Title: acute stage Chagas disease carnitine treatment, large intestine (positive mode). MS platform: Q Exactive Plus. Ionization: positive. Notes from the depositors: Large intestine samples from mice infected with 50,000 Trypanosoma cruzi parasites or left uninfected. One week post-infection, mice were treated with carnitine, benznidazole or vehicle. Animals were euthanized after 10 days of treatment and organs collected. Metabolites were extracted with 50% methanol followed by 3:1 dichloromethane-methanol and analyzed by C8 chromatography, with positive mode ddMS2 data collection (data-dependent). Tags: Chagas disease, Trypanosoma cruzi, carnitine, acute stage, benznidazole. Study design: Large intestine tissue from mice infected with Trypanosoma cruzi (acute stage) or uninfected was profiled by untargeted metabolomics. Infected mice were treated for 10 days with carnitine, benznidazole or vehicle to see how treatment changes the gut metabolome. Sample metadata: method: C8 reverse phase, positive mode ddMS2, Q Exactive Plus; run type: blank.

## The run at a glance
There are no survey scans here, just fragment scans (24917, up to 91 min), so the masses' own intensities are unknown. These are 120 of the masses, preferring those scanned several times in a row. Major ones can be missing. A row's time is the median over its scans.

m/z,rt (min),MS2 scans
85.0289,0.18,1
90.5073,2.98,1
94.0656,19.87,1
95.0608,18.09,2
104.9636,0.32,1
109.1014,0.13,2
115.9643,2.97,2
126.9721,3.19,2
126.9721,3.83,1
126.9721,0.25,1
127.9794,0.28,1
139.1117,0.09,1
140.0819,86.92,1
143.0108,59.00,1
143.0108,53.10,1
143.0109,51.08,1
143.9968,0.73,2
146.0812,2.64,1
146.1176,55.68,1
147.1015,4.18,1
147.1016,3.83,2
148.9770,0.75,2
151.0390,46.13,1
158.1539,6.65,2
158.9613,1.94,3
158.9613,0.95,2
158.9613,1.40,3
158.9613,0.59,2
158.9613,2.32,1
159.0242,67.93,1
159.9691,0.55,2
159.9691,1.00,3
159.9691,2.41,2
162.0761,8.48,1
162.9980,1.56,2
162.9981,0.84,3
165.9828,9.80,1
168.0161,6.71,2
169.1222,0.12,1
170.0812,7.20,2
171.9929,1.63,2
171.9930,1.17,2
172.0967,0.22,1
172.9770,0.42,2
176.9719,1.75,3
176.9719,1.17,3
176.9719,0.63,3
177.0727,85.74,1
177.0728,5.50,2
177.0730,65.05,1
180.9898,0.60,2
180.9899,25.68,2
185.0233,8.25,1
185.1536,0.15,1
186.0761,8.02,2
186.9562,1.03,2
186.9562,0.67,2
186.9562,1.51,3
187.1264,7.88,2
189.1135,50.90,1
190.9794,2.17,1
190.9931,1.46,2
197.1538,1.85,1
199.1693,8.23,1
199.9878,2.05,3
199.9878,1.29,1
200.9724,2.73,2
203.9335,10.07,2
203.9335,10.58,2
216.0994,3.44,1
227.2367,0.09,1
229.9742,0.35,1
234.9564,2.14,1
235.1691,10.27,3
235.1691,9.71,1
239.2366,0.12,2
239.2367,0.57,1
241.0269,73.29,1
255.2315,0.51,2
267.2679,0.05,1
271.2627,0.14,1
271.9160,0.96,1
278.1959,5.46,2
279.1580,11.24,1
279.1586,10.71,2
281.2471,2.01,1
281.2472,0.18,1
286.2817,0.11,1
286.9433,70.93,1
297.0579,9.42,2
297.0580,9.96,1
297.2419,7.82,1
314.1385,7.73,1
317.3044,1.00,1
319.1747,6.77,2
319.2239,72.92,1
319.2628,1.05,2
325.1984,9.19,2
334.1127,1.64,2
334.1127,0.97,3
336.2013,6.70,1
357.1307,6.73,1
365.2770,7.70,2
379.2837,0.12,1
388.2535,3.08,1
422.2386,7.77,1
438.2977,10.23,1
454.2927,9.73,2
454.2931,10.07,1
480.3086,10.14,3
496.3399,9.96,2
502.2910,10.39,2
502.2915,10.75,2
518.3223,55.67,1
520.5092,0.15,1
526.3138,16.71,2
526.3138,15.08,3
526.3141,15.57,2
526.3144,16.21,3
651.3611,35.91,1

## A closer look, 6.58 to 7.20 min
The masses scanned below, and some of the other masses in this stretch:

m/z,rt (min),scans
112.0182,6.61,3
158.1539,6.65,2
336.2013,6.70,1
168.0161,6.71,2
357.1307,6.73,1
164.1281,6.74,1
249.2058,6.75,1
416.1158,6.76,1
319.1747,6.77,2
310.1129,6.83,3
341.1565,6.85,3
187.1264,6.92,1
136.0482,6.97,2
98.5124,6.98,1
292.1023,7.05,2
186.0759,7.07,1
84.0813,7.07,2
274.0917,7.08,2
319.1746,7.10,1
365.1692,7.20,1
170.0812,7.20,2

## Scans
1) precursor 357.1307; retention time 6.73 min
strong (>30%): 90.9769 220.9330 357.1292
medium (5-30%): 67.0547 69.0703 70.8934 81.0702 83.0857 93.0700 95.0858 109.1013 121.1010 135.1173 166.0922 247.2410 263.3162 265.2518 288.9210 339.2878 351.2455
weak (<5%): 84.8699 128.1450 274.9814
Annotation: Best ion formula, uncertain: C15H26KO7+. Another ion of the same compound would help confirm this. Much of the strong signal is not assigned to this ion.

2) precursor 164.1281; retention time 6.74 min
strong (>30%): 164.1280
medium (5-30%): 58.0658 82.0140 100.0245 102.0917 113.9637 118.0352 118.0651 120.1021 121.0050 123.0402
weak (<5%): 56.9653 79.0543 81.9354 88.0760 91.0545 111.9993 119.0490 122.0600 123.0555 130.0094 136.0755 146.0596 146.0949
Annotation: Best ion formula, uncertain: C7H18NO3+. The call may need more than this one scan.

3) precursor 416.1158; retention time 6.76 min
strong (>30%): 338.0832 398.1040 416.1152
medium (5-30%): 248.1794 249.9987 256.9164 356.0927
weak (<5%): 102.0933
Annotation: Likely formula C15H23NO11 ([M+Na]+, ion C15H23NNaO11+).

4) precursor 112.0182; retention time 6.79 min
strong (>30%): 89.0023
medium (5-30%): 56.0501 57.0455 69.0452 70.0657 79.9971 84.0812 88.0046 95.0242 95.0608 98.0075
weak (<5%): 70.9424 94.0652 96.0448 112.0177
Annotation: Formula: undetermined. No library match.

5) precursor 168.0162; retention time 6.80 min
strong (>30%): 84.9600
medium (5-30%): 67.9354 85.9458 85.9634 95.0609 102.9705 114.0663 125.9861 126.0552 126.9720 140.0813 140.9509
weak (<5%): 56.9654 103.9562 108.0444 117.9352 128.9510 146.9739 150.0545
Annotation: Likely inorganic or metal-containing ion.

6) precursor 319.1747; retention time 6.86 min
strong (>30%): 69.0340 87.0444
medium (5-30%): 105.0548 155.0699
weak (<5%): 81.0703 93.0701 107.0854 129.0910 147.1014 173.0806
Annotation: Assigned ions: 87.0444 C4H7O2+, 69.0340 C4H5O+. Likely formula C15H26O7 ([M+H]+, ion C15H27O7+).
Possible structures for C15H26O7 [M+H]+ (probability):
  CC(O)CC(=O)OC(C)CC(=O)OC(C)CC(=O)OC(C)C (in silico) 0.18
  not listed 0.82

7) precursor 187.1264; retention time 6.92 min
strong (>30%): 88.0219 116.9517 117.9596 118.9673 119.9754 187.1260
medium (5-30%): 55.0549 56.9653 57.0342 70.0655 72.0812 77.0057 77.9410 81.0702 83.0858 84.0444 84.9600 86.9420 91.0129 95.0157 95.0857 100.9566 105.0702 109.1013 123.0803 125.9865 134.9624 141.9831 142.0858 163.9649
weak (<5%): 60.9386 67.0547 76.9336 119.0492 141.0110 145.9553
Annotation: Assigned ions: 95.0857 C7H11+, 88.0219 C3H6NS+, 83.0858 C6H11+, 81.0702 C6H9+, 70.0655 C4H8N+, 55.0549 C4H7+. Best ion formula, uncertain: C9H19N2S+. Much of the strong signal is not assigned to this ion.

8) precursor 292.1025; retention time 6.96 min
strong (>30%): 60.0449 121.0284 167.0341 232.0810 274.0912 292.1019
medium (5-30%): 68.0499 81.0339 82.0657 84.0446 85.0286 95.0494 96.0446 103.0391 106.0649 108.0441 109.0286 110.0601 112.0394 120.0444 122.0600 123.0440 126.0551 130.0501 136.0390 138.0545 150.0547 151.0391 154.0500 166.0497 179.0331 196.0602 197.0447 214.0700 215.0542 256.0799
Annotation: Fragments: 274.0912 C11H16NO7+, 232.0810 C9H14NO6+, 167.0341 C8H7O4+, 121.0284 C7H5O2+. Composition C11H18NO8+; not identified further. Class: Organooxygen compounds.

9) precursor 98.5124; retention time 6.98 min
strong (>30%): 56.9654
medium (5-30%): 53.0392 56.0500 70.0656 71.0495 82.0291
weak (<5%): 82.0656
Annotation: Formula: undetermined. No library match.

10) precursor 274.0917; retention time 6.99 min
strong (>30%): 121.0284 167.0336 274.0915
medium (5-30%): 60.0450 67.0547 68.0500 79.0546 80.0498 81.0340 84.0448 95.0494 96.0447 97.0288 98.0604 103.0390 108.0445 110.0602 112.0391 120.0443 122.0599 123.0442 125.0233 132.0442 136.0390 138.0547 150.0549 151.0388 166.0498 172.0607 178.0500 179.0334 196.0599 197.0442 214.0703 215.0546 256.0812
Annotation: Peaks explained: 167.0336 C8H7O4+, 121.0284 C7H5O2+. Composition C11H16NO7+; not identified further.

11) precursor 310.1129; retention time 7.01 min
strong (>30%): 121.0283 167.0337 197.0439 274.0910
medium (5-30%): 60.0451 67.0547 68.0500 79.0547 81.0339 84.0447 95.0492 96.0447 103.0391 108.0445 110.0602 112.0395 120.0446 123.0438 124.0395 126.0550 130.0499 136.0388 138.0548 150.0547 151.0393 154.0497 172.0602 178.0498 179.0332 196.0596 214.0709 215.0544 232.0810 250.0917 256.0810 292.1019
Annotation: Assigned product ions: 197.0439 C9H9O5+, 167.0337 C8H7O4+, 121.0283 C7H5O2+. Level 2: N-acetylneuraminate | C11H19NO9 | [M+H]+ | CC(O)=NC1C(O)CC(O)(C(=O)O)OC1C(O)C(O)CO The spectrum does not separate it from Aceneuramic acid (CC(=O)NC(C(O)CC(=O)C(=O)O)C(O)C(O)C(O)CO).

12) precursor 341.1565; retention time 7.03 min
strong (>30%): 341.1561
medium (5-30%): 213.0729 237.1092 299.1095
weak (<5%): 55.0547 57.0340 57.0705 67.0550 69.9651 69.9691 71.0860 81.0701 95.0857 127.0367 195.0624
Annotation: Assigned ions: 299.1095 C12H20NaO7+, 237.1092 C11H18NaO4+, 213.0729 C8H14NaO5+, 57.0705 C4H9+. Likely formula C15H26O7 ([M+Na]+, ion C15H26NaO7+).
Possible structures for C15H26O7 [M+Na]+ (probability):
  CC(O)CC(=O)OC(C)CC(=O)OC(C)CC(=O)OC(C)C (in silico) 0.08
  tripropyl 2-hydroxypropane-1,2,3-tricarboxylate, CCCOC(=O)CC(O)(CC(=O)OCCC)C(=O)OCCC 0.03
  not listed 0.89

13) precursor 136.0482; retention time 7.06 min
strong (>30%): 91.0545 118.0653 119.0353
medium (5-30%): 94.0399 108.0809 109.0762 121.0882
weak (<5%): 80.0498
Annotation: Composition C4H7N3NaO+; not identified further. Another ion of the same compound would help confirm this.

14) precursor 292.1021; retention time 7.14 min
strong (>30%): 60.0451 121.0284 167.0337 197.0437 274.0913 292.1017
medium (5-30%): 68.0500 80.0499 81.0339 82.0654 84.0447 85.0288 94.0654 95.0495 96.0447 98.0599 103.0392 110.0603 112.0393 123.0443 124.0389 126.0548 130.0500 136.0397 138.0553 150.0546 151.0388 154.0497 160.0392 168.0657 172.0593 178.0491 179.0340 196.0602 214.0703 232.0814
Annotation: Assigned ions: 274.0913 C11H16NO7+, 232.0814 C9H14NO6+, 197.0437 C9H9O5+, 167.0337 C8H7O4+, 121.0284 C7H5O2+, 60.0451 C2H6NO+. Composition C11H18NO8+; not identified further. Class: Organooxygen compounds.

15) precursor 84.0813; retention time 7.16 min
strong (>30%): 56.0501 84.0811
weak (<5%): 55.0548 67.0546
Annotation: Fragments: 67.0546 C5H7+, 56.0501 C3H6N+. Composition C5H10N+; not identified further.
Possible structures for C5H9N [M+H]+ (probability):
  Pentanenitrile, CCCCC#N 0.16
  2-methyl-3-methylideneazetidine, C=C1CNC1C 0.04
  not listed 0.80

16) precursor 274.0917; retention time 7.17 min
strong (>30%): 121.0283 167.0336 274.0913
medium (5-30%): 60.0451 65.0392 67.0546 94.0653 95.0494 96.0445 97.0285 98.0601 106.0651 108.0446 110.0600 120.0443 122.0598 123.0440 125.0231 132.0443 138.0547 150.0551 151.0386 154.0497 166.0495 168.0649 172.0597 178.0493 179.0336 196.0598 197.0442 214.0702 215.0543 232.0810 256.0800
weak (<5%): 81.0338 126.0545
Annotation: Assigned product ions: 197.0442 C9H9O5+, 196.0598 C9H10NO4+, 167.0336 C8H7O4+, 151.0386 C8H7O3+, 121.0283 C7H5O2+, 60.0451 C2H6NO+. Composition C11H16NO7+; not identified further.

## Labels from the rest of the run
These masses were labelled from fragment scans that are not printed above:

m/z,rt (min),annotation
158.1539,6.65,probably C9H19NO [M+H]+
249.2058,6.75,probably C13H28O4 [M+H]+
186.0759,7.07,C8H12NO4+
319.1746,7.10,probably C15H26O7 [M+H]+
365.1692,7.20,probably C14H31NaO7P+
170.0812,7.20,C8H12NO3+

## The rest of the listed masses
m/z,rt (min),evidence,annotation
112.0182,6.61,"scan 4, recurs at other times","not assigned (perhaps background, or a peak's tail)"
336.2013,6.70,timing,probably [M+NH4]+ of the molecule that gives 319.1747 (C15H26O7)
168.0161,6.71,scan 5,probably an inorganic or metal-containing ion
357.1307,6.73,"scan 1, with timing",probably [M+K]+ of the molecule that gives 319.1747 (C15H26O7)
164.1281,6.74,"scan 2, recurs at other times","tentatively C7H18NO3+ (perhaps background, or a peak's tail)"
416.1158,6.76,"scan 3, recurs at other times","probably C15H23NO11 [M+Na]+ (perhaps background, or a peak's tail)"
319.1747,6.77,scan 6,probably C15H26O7 [M+H]+
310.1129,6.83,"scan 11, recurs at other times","putatively N-acetylneuraminate or an isomer, C11H19NO9 [M+H]+ (perhaps background, or a peak's tail)"
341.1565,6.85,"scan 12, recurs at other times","probably C15H26O7 [M+Na]+ (perhaps background, or a peak's tail)"
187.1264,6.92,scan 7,tentatively C9H19N2S+ (the spectrum may be mixed)
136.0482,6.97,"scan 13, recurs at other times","probably C4H7N3NaO+ (perhaps background, or a peak's tail)"
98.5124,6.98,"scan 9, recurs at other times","not assigned (perhaps background, or a peak's tail)"
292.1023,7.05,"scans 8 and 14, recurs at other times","C11H18NO8+ (perhaps background, or a peak's tail)"
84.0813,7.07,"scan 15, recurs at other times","C5H10N+ (perhaps background, or a peak's tail)"
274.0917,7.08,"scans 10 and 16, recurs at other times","C11H16NO7+ (perhaps background, or a peak's tail)"

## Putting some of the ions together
- At 6.77 min, 3 masses probably come from one molecule, C15H26O7: 319.1747 [M+H]+, 336.2013 [M+NH4]+ and 357.1307 [M+K]+.